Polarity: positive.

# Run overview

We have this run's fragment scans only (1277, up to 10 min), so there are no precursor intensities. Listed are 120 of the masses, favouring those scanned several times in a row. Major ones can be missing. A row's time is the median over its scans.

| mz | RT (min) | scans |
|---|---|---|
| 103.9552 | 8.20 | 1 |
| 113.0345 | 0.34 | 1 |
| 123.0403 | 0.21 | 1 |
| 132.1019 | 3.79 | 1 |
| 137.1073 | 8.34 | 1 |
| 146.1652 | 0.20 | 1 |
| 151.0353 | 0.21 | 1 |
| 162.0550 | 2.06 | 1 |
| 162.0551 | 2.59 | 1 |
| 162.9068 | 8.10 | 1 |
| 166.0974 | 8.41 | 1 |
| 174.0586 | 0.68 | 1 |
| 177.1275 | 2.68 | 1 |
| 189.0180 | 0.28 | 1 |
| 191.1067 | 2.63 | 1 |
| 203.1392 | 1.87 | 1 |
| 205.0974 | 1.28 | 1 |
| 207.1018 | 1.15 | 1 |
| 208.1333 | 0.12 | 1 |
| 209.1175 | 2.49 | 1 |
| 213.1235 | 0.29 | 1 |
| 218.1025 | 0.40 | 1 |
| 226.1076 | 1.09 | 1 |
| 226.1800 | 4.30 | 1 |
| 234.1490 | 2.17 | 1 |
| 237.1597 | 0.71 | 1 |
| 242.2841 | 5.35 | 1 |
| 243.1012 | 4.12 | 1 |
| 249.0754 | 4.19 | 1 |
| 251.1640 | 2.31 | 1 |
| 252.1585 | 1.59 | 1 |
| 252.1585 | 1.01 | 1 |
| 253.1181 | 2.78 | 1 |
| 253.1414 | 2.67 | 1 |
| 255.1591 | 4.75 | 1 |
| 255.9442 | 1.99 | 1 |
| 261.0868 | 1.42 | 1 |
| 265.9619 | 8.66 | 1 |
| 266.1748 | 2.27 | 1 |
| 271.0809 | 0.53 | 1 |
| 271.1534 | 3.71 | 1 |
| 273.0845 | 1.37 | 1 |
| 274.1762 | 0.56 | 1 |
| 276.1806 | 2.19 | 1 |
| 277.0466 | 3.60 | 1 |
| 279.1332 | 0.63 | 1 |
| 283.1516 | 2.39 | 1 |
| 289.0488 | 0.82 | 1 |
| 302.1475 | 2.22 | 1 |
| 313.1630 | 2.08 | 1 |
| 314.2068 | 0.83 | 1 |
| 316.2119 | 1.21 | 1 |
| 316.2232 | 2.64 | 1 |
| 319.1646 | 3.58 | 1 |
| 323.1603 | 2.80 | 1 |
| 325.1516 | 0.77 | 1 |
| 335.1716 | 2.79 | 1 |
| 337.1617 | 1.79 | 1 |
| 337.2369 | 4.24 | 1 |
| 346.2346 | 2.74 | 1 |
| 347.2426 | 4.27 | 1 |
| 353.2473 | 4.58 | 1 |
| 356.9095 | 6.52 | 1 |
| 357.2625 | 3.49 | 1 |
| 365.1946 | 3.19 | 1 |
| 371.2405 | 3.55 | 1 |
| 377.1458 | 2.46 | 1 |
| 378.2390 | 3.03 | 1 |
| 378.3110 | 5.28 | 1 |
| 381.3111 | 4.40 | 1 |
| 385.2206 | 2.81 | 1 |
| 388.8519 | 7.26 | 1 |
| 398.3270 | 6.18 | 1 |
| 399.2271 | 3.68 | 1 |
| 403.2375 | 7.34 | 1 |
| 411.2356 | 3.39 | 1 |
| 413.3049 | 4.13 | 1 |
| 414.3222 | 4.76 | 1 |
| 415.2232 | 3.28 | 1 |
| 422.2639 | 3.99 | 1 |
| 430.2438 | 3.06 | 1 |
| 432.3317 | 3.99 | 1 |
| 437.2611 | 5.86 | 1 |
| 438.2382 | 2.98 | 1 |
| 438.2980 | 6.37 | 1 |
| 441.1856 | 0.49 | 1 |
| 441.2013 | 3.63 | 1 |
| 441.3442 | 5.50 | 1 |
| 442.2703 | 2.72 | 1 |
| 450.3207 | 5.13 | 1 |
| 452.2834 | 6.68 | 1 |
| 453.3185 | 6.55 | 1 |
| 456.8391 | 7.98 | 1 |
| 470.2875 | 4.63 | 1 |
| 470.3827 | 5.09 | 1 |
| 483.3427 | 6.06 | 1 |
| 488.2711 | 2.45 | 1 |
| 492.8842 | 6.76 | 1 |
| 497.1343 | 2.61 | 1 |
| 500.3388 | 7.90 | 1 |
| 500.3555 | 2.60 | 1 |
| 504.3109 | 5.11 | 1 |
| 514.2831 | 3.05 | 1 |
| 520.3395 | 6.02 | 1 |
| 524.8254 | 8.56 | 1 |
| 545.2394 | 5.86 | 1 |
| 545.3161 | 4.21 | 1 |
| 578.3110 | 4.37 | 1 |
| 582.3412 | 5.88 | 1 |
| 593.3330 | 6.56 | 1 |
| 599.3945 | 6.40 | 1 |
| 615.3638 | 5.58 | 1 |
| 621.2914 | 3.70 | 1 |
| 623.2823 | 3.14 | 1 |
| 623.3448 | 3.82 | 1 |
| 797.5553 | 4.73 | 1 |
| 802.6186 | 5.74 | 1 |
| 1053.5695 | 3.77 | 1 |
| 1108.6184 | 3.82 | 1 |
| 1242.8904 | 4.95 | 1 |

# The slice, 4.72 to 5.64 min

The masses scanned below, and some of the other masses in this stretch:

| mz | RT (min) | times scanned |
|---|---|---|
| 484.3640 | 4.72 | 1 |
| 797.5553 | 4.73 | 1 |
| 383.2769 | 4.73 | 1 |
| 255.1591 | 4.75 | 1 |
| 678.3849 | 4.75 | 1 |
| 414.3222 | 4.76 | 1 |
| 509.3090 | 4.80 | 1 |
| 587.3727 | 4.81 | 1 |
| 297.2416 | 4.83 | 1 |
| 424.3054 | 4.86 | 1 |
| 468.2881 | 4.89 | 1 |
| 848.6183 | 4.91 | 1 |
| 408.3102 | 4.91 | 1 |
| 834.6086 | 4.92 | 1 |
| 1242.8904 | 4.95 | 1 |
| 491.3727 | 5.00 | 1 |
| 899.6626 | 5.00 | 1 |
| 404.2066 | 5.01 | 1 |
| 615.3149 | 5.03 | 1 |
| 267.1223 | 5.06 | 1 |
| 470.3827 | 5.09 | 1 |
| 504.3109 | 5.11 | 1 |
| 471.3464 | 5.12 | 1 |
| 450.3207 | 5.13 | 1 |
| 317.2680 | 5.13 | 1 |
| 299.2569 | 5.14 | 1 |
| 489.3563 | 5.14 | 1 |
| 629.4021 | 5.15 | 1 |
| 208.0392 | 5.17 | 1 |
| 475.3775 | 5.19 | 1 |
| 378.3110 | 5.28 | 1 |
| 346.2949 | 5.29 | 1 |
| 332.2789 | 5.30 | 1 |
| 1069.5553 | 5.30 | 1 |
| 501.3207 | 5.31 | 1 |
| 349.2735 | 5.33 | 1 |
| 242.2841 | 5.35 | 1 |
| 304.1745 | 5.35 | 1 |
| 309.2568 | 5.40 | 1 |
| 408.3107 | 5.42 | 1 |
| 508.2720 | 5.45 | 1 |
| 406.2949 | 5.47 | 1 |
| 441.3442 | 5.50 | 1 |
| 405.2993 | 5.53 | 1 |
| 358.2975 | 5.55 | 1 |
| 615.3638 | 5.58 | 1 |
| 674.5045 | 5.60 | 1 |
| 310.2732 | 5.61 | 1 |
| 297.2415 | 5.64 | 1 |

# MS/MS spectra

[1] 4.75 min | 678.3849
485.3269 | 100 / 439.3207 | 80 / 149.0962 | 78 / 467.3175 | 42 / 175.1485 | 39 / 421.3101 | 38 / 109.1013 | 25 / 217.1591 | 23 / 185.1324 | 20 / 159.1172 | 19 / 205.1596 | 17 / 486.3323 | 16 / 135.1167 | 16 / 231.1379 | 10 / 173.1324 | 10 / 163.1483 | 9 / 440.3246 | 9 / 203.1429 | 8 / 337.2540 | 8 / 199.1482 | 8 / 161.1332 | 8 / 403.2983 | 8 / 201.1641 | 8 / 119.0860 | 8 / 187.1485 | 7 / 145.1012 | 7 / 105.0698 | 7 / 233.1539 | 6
Likely formula C36H52O11 ([M+NH4]+, ion C36H56NO11+). Estimated probability 0.93.
Assigned peaks:
  485.3269 C30H45O5+
  467.3175 C30H43O4+
  439.3207 C29H43O3+
  421.3101 C29H41O2+
  403.2983 C29H39O+
  337.2540 C24H33O+
  233.1539 C15H21O2+
  231.1379 C15H19O2+
  217.1591 C15H21O+
  205.1596 C14H21O+
  203.1429 C14H19O+
  201.1641 C15H21+
  199.1482 C15H19+
  187.1485 C14H19+
  185.1324 C14H17+
  175.1485 C13H19+
  173.1324 C13H17+
  163.1483 C12H19+
  161.1332 C12H17+
  159.1172 C12H15+
  149.0962 C10H13O+
  145.1012 C11H13+
  135.1167 C10H15+
  119.0860 C9H11+
  109.1013 C8H13+
  105.0698 C8H9+

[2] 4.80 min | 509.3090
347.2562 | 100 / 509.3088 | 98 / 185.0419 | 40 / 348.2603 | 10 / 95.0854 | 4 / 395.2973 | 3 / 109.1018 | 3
Likely formula C26H46O8 ([M+Na]+, ion C26H46NaO8+). Estimated probability 0.97.
Assigned peaks:
  509.3088 C26H46NaO8+ (precursor)
  347.2562 C20H36NaO3+
  185.0419 C6H10NaO5+

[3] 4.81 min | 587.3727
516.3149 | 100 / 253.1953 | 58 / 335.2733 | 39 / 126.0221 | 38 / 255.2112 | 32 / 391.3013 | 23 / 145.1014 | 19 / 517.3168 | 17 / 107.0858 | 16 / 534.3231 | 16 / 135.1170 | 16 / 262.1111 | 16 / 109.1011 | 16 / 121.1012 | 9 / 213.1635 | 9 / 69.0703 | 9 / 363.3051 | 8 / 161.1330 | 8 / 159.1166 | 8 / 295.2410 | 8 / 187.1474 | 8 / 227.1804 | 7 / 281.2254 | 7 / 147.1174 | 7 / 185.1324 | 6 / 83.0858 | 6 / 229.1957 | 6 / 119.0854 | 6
Likely formula C30H51NO7S ([M+NH4]+, ion C30H55N2O7S+). Estimated probability 0.93. Class: Steroids and steroid derivatives.
Assigned peaks:
  534.3231 C30H48NO5S+
  516.3149 C30H46NO4S+
  335.2733 C17H39N2O2S+
  295.2410 C22H31+
  281.2254 C21H29+
  262.1111 C11H20NO4S+
  255.2112 C19H27+
  253.1953 C19H25+
  229.1957 C17H25+
  227.1804 C17H23+
  213.1635 C16H21+
  187.1474 C14H19+
  185.1324 C14H17+
  161.1330 C12H17+
  159.1166 C12H15+
  147.1174 C11H15+
  145.1014 C11H13+
  135.1170 C10H15+
  126.0221 C2H8NO3S+
  121.1012 C9H13+
  119.0854 C9H11+
  109.1011 C8H13+
  107.0858 C8H11+
  83.0858 C6H11+
  69.0703 C5H9+

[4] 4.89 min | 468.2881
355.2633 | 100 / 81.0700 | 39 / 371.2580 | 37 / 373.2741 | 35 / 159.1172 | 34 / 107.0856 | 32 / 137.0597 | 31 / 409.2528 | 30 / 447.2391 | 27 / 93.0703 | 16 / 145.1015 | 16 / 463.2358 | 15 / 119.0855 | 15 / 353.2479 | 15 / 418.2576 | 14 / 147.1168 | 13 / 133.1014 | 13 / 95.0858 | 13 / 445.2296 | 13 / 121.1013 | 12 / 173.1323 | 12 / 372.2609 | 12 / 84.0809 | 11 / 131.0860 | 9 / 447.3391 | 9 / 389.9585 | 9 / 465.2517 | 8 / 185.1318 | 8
Small ions: 173.1323 C13H17+, 159.1172 C12H15+, 147.1168 C11H15+, 145.1015 C11H13+, 133.1014 C10H13+, 131.0860 C10H11+, 121.1013 C9H13+, 119.0855 C9H11+, 107.0856 C8H11+, 95.0858 C7H11+, 93.0703 C7H9+, 84.0809 C5H10N+, 81.0700 C6H9+. Tentative formulas, best first: C24H42N3O4S+ 0.14. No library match.

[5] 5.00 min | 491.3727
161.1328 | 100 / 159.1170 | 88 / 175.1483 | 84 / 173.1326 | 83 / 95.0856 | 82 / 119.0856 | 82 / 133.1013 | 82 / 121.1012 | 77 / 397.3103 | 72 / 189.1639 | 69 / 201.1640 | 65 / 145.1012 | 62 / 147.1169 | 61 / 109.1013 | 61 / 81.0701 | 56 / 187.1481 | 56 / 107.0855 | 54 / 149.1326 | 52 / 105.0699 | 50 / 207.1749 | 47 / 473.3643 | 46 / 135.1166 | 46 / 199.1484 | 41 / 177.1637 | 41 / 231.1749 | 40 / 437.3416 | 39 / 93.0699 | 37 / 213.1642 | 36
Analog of Protopanaxatriol (CC(C)=CCCC(C)(O)C1CCC2(C)C1C(O)CC1C3(C)CCC(O)C(C)(C)C3C(O)CC12C); mass difference +13.9793, +O -H2. That gives C30H50O5 ([M+H]+). The formula is firmer than the structure.
Assigned peaks:
  473.3643 C30H49O4+
  437.3416 C30H45O2+
  231.1749 C16H23O+
  207.1749 C14H23O+
  189.1639 C14H21+
  187.1481 C14H19+
  175.1483 C13H19+
  173.1326 C13H17+
  161.1328 C12H17+
  159.1170 C12H15+
  149.1326 C11H17+
  147.1169 C11H15+
  145.1012 C11H13+
  135.1166 C10H15+
  133.1013 C10H13+
  121.1012 C9H13+
  119.0856 C9H11+
  109.1013 C8H13+
  107.0855 C8H11+
  105.0699 C8H9+
  95.0856 C7H11+
  93.0699 C7H9+
  81.0701 C6H9+

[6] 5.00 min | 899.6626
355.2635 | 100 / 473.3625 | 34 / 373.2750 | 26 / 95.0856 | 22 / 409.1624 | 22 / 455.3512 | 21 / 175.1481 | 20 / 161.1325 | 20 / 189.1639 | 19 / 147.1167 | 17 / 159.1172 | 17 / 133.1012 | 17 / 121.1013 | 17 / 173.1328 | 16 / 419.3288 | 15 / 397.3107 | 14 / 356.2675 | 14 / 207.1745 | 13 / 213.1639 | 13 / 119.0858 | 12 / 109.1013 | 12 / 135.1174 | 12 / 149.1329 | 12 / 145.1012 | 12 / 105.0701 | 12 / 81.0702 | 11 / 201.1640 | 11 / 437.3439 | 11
Small ions: 173.1328 C13H17+, 161.1325 C12H17+, 159.1172 C12H15+, 149.1329 C11H17+, 147.1167 C11H15+, 145.1012 C11H13+, 135.1174 C10H15+, 133.1012 C10H13+, 121.1013 C9H13+, 119.0858 C9H11+, 109.1013 C8H13+, 105.0701 C8H9+, 95.0856 C7H11+, 81.0702 C6H9+. No formula scored well. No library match.

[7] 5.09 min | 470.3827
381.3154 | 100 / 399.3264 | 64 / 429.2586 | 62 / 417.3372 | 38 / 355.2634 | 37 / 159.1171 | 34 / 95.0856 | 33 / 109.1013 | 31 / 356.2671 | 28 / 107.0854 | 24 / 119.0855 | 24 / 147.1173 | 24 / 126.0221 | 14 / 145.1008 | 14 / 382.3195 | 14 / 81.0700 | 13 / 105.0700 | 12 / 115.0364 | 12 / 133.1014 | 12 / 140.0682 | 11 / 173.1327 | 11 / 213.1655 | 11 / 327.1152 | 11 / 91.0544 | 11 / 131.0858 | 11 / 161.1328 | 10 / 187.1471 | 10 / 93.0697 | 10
Ion formula probably C27H52NO5+. Estimated probability 0.53.
Assigned peaks:
  417.3372 C27H45O3+
  399.3264 C27H43O2+
  381.3154 C27H41O+
  173.1327 C13H17+
  161.1328 C12H17+
  159.1171 C12H15+
  147.1173 C11H15+
  145.1008 C11H13+
  133.1014 C10H13+
  131.0858 C10H11+
  119.0855 C9H11+
  109.1013 C8H13+
  107.0854 C8H11+
  105.0700 C8H9+
  95.0856 C7H11+
  93.0697 C7H9+
  91.0544 C7H7+
  81.0700 C6H9+

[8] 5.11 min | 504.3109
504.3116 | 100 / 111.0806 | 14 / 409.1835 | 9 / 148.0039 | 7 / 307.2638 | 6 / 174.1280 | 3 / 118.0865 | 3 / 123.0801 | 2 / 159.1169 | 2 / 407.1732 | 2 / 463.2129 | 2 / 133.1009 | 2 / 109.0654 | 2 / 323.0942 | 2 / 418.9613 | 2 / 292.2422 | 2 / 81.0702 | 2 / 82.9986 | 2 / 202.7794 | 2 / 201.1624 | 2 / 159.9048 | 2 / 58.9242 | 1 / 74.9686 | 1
Likely formula C27H47NO4S ([M+Na]+, ion C27H47NNaO4S+). Another ion of the same compound would help confirm this. Estimated probability 0.92.
Assigned peaks:
  504.3116 C27H47NNaO4S+ (precursor)
  307.2638 C20H35O2+
  174.1280 C12H16N+
  159.1169 C12H15+
  133.1009 C10H13+
  123.0801 C8H11O+
  118.0865 C5H12NO2+
  111.0806 C7H11O+
  109.0654 C7H9O+
  81.0702 C6H9+

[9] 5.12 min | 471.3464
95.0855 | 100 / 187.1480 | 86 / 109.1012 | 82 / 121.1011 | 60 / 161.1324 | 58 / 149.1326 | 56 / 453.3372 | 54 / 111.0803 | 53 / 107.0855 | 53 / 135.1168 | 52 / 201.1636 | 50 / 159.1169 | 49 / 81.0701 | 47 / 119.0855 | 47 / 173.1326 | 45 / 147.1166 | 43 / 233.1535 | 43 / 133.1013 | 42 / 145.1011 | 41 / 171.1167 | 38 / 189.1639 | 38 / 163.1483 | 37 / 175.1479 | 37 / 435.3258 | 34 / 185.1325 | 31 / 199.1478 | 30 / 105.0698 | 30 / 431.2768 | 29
The ion is C30H47O4+. Estimated probability 1.00.
Assigned peaks:
  453.3372 C30H45O3+
  435.3258 C30H43O2+
  233.1535 C15H21O2+
  201.1636 C15H21+
  199.1478 C15H19+
  189.1639 C14H21+
  187.1480 C14H19+
  185.1325 C14H17+
  175.1479 C13H19+
  173.1326 C13H17+
  171.1167 C13H15+
  163.1483 C12H19+
  161.1324 C12H17+
  159.1169 C12H15+
  149.1326 C11H17+
  147.1166 C11H15+
  145.1011 C11H13+
  135.1168 C10H15+
  133.1013 C10H13+
  121.1011 C9H13+
  119.0855 C9H11+
  111.0803 C7H11O+
  109.1012 C8H13+
  107.0855 C8H11+
  105.0698 C8H9+
  95.0855 C7H11+
  81.0701 C6H9+

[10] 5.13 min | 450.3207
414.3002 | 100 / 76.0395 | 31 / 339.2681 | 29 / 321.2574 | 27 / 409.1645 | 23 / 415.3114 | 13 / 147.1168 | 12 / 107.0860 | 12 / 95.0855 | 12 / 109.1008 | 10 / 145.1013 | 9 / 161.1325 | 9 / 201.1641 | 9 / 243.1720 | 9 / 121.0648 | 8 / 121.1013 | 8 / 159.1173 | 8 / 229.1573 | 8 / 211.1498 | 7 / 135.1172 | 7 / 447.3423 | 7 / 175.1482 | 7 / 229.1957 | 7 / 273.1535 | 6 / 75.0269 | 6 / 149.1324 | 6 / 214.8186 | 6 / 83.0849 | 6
C26H43NO5, [M+H]+: Glycoursodeoxycholic acid or an isomer (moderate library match). CC(CCC(=O)NCC(=O)O)C1CCC2C3C(O)CC4CC(O)CCC4(C)C3CCC12C The spectrum does not separate it from glycodeoxycholic acid (CC(CCC(=O)NCC(=O)O)C1CCC2C3CCC4CC(O)CCC4(C)C3CC(O)C12C).
Assigned peaks:
  414.3002 C26H40NO3+
  339.2681 C24H35O+
  321.2574 C24H33+
  229.1957 C17H25+
  201.1641 C15H21+
  175.1482 C13H19+
  161.1325 C12H17+
  159.1173 C12H15+
  149.1324 C11H17+
  147.1168 C11H15+
  145.1013 C11H13+
  135.1172 C10H15+
  121.1013 C9H13+
  109.1008 C8H13+
  107.0860 C8H11+
  95.0855 C7H11+
  76.0395 C2H6NO2+

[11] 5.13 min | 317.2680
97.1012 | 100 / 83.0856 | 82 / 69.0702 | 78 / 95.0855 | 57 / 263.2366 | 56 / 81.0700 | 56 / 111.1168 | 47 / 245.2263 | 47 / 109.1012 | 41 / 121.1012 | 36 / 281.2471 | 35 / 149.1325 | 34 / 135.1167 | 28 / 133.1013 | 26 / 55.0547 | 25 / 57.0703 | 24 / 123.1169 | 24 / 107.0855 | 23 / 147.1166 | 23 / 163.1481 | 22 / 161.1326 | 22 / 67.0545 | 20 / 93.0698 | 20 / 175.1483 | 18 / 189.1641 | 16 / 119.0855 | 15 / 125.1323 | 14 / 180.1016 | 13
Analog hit: 8-hydroxy-8-(3-octyloxiran-2-yl)octanoic acid | CCCCCCCCC1OC1C(O)CCCCCCC(=O)O | [M+H]+ | delta +2.0157 | +H2. That gives C18H36O4 ([M+H]+). The scaffold is a hypothesis.
Assigned peaks:
  281.2471 C18H33O2+
  263.2366 C18H31O+
  245.2263 C18H29+
  163.1481 C12H19+
  161.1326 C12H17+
  149.1325 C11H17+
  147.1166 C11H15+
  135.1167 C10H15+
  133.1013 C10H13+
  125.1323 C9H17+
  123.1169 C9H15+
  121.1012 C9H13+
  119.0855 C9H11+
  111.1168 C8H15+
  109.1012 C8H13+
  107.0855 C8H11+
  97.1012 C7H13+
  95.0855 C7H11+
  93.0698 C7H9+
  83.0856 C6H11+
  81.0700 C6H9+

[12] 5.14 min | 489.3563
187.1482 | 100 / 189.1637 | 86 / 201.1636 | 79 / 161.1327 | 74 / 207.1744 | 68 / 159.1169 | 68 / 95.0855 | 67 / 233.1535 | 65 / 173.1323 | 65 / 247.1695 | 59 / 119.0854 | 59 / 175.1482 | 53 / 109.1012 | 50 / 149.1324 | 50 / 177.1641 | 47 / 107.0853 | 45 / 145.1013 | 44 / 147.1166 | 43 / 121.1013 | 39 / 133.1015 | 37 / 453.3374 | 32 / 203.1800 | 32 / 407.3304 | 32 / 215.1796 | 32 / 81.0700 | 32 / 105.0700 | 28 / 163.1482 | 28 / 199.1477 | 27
Likely formula C30H48O5 ([M+H]+, ion C30H49O5+). Estimated probability 0.96.
Assigned peaks:
  453.3374 C30H45O3+
  407.3304 C29H43O+
  247.1695 C16H23O2+
  233.1535 C15H21O2+
  215.1796 C16H23+
  207.1744 C14H23O+
  203.1800 C15H23+
  201.1636 C15H21+
  199.1477 C15H19+
  189.1637 C14H21+
  187.1482 C14H19+
  177.1641 C13H21+
  175.1482 C13H19+
  173.1323 C13H17+
  163.1482 C12H19+
  161.1327 C12H17+
  159.1169 C12H15+
  149.1324 C11H17+
  147.1166 C11H15+
  145.1013 C11H13+
  133.1015 C10H13+
  121.1013 C9H13+
  119.0854 C9H11+
  109.1012 C8H13+
  107.0853 C8H11+
  105.0700 C8H9+
  95.0855 C7H11+
  81.0700 C6H9+

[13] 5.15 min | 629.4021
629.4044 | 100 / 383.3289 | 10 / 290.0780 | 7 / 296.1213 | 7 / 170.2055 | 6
Likely formula C35H58O8 ([M+Na]+, ion C35H58NaO8+). Another ion of the same compound would help confirm this. Estimated probability 0.84.
Assigned peaks:
  629.4044 C35H58NaO8+ (precursor)
  290.0780 C15H14O6+•

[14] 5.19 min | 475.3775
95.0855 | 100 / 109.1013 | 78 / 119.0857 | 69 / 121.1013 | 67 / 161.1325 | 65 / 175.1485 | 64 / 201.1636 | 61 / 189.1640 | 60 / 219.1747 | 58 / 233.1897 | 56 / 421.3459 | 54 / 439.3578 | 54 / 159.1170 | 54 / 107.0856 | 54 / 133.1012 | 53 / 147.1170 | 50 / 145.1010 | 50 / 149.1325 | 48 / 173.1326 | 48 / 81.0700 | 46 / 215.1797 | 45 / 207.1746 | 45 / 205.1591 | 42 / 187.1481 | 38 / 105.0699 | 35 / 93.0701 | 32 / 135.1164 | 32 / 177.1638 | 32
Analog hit: Protopanaxatriol | CC(C)=CCCC(C)(O)C1CCC2(C)C1C(O)CC1C3(C)CCC(O)C(C)(C)C3C(O)CC12C | [M+H-H2O]+ | delta +15.9949 | +O. Ion formula C30H51O4+. Reads as an extra oxygen (hydroxylated or oxidized form). The scaffold is a hypothesis.
Assigned peaks:
  439.3578 C30H47O2+
  421.3459 C30H45O+
  233.1897 C16H25O+
  219.1747 C15H23O+
  215.1797 C16H23+
  207.1746 C14H23O+
  205.1591 C14H21O+
  201.1636 C15H21+
  189.1640 C14H21+
  187.1481 C14H19+
  175.1485 C13H19+
  173.1326 C13H17+
  161.1325 C12H17+
  159.1170 C12H15+
  149.1325 C11H17+
  147.1170 C11H15+
  145.1010 C11H13+
  135.1164 C10H15+
  133.1012 C10H13+
  121.1013 C9H13+
  119.0857 C9H11+
  109.1013 C8H13+
  107.0856 C8H11+
  105.0699 C8H9+
  95.0855 C7H11+
  93.0701 C7H9+
  81.0700 C6H9+

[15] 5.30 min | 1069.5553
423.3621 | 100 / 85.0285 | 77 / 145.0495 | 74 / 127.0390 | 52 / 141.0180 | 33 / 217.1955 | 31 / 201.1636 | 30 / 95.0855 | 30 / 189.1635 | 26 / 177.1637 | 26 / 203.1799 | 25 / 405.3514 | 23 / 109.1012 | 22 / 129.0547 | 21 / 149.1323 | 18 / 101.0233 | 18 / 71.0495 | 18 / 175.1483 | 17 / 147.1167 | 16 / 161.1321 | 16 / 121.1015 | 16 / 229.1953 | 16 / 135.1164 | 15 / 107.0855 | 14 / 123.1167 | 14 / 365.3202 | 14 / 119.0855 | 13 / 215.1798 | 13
[M+H]+ of C54H84O21: Soyasaponin bg, CC1=C(O)C(=O)CC(OC2CC(C)(C)CC3C4=CCC5C6(C)CCC(OC7OC(C(=O)O)C(O)C(O)C7OC7OC(CO)C(O)C(O)C7OC7OC(C)C(O)C(O)C7O)C(C)(CO)C6CCC5(C)C4(C)CCC23C)O1, or an isomer much like it. Estimated probability 0.90.
Assigned peaks:
  423.3621 C30H47O+
  405.3514 C30H45+
  365.3202 C27H41+
  229.1953 C17H25+
  217.1955 C16H25+
  215.1798 C16H23+
  203.1799 C15H23+
  201.1636 C15H21+
  189.1635 C14H21+
  177.1637 C13H21+
  175.1483 C13H19+
  161.1321 C12H17+
  149.1323 C11H17+
  147.1167 C11H15+
  145.0495 C6H9O4+
  141.0180 C6H5O4+
  135.1164 C10H15+
  129.0547 C6H9O3+
  127.0390 C6H7O3+
  123.1167 C9H15+
  121.1015 C9H13+
  119.0855 C9H11+
  109.1012 C8H13+
  107.0855 C8H11+
  101.0233 C4H5O3+
  95.0855 C7H11+
  85.0285 C4H5O2+
  71.0495 C4H7O+
Ranked candidates:
  Soyasaponin bg, CC1=C(O)C(=O)CC(OC2CC(C)(C)CC3C4=CCC5C6(C)CCC(OC7OC(C(=O)O)C(O)C(O)C7OC7OC(CO)C(O)C(O)C7OC7OC(C)C(O)C(O)C7O)C(C)(CO)C6CCC5(C)C4(C)CCC23C)O1 as [M+H]+ (0.21)
  Primulic acid, CC1OC(OC2C(OC3CCC4(C)C(CCC5(C)C4CC=C4C6CC(C)(C)CCC6(CO)C(O)CC45C)C3(C)C)OC(C(=O)O)C(OC3OC(COC4OC(CO)C(O)C(O)C4O)C(O)C(O)C3O)C2O)C(O)C(O)C1O as [M+H-2H2O]+ (0.03)
  other (0.76)

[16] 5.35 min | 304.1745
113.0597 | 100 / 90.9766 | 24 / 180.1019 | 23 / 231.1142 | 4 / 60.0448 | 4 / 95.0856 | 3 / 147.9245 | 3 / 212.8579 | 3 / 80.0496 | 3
[M+NH4]+ of C14H22O6; best candidate, uncertain: C=C(C)C(=O)OCCOCCOCCOC(=O)C(=C)C. Estimated probability 0.50. Class: Carboxylic acids and derivatives.
Assigned peaks:
  113.0597 C6H9O2+
Ranked candidates for C14H22O6 [M+NH4]+:
  C=C(C)C(=O)OCCOCCOCCOC(=O)C(=C)C (0.50)
  C=C(C)C(=O)OC(C)OC(C)OC(C)OC(=O)C(=C)C (0.03)
  other (0.47)

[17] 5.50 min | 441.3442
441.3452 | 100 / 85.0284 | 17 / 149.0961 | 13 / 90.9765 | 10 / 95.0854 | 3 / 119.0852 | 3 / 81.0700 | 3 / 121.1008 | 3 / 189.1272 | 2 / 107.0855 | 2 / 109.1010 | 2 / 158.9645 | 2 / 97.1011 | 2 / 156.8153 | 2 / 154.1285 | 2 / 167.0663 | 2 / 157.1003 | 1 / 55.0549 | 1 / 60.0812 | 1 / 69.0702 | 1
The ion is C26H46N2NaO2+. Another ion of the same compound would help confirm this. Estimated probability 0.92.
Assigned peaks:
  441.3452 C26H46N2NaO2+ (precursor)
  189.1272 C13H17O+
  157.1003 C12H13+
  149.0961 C10H13O+
  121.1008 C9H13+
  119.0852 C9H11+
  109.1010 C8H13+
  107.0855 C8H11+
  97.1011 C7H13+
  95.0854 C7H11+
  85.0284 C4H5O2+
  81.0700 C6H9+
  69.0702 C5H9+
  60.0812 C3H10N+
  55.0549 C4H7+

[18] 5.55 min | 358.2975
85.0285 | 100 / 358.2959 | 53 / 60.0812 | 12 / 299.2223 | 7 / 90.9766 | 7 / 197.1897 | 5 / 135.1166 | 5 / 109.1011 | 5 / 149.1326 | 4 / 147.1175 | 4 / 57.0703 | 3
The ion is C20H40NO4+. Estimated probability 1.00.
Assigned peaks:
  358.2959 C20H40NO4+ (precursor)
  299.2223 C17H31O4+
  197.1897 C13H25O+
  149.1326 C11H17+
  135.1166 C10H15+
  109.1011 C8H13+
  85.0285 C4H5O2+
  60.0812 C3H10N+

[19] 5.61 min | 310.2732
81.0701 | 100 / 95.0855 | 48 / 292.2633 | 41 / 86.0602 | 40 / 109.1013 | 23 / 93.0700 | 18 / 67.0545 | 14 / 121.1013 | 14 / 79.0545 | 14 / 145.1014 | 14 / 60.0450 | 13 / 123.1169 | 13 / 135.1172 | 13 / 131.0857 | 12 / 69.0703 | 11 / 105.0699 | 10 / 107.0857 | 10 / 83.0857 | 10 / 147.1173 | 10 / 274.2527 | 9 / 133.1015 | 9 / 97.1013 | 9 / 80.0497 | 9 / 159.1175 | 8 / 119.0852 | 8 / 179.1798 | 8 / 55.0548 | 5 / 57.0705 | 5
The ion is C19H36NO2+. Estimated probability 1.00.
Assigned peaks:
  292.2633 C19H34NO+
  274.2527 C19H32N+
  179.1798 C13H23+
  159.1175 C12H15+
  147.1173 C11H15+
  145.1014 C11H13+
  135.1172 C10H15+
  133.1015 C10H13+
  131.0857 C10H11+
  123.1169 C9H15+
  121.1013 C9H13+
  119.0852 C9H11+
  109.1013 C8H13+
  107.0857 C8H11+
  105.0699 C8H9+
  97.1013 C7H13+
  95.0855 C7H11+
  93.0700 C7H9+
  86.0602 C4H8NO+
  83.0857 C6H11+
  81.0701 C6H9+
  80.0497 C5H6N+
  79.0545 C6H7+
  69.0703 C5H9+
  67.0545 C5H7+
  60.0450 C2H6NO+
  57.0705 C4H9+
  55.0548 C4H7+

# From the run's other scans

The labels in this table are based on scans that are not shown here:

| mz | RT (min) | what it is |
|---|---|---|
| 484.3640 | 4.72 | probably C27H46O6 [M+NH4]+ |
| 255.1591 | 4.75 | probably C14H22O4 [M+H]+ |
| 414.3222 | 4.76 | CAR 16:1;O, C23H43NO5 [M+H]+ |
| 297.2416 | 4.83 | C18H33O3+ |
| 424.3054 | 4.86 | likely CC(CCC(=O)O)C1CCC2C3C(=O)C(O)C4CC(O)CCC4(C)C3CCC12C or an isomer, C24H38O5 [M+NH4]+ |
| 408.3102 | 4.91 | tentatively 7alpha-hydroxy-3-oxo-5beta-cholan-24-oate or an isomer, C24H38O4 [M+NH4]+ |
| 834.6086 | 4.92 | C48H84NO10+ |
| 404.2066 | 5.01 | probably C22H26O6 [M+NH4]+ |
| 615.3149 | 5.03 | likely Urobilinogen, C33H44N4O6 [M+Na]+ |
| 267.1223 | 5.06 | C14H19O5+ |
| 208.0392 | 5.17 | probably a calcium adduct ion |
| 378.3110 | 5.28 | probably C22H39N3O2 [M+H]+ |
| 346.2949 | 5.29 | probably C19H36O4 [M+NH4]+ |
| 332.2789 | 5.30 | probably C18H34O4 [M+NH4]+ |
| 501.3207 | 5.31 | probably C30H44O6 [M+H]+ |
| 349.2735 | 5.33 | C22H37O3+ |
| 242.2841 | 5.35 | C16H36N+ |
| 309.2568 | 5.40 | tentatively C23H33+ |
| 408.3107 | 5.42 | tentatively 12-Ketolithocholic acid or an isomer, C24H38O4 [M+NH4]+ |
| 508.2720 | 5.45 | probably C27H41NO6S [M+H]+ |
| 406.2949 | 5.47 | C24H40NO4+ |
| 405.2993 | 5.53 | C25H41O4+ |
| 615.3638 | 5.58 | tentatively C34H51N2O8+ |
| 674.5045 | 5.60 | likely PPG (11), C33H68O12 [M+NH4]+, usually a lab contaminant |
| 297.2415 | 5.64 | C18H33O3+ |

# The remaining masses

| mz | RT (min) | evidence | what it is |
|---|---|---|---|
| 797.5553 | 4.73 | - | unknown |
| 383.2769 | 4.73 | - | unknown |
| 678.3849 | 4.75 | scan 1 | probably C36H52O11 [M+NH4]+ |
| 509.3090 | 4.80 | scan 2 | probably C26H46O8 [M+Na]+ |
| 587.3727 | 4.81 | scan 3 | probably C30H51NO7S [M+NH4]+ |
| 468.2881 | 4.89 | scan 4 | unknown |
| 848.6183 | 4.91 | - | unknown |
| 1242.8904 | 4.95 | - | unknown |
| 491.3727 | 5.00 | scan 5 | probably C30H50O5 [M+H]+ |
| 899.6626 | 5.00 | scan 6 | unknown |
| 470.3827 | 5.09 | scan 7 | tentatively C27H52NO5+ |
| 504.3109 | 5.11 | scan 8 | probably C27H47NO4S [M+Na]+ |
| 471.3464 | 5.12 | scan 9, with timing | probably [M+H-H2O]+ of the molecule that gives 489.3563 (C30H48O5) |
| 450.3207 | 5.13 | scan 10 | tentatively Glycoursodeoxycholic acid or an isomer, C26H43NO5 [M+H]+ |
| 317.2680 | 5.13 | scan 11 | probably C18H36O4 [M+H]+ |
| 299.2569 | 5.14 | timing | probably [M+H-H2O]+ of the molecule that gives 317.2680 (C18H36O4) |
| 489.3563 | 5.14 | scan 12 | probably C30H48O5 [M+H]+ |
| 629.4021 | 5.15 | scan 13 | probably C35H58O8 [M+Na]+ |
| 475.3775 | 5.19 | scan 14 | C30H51O4+ |
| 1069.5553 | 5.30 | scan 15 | Soyasaponin bg or an isomer, C54H84O21 [M+H]+ |
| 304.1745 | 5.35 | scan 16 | tentatively C=C(C)C(=O)OCCOCCOCCOC(=O)C(=C)C, C14H22O6 [M+NH4]+, usually a lab contaminant |
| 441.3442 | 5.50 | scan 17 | probably C26H46N2NaO2+ |
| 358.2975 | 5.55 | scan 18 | C20H40NO4+ |
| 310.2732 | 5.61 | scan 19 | C19H36NO2+ |

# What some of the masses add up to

- At 5.13 min, 2 masses probably come from one molecule, C18H36O4: 317.2680 [M+H]+ and 299.2569 [M+H-H2O]+.
- At 5.14 min, 2 masses probably come from one molecule, C30H48O5: 489.3563 [M+H]+ and 471.3464 [M+H-H2O]+.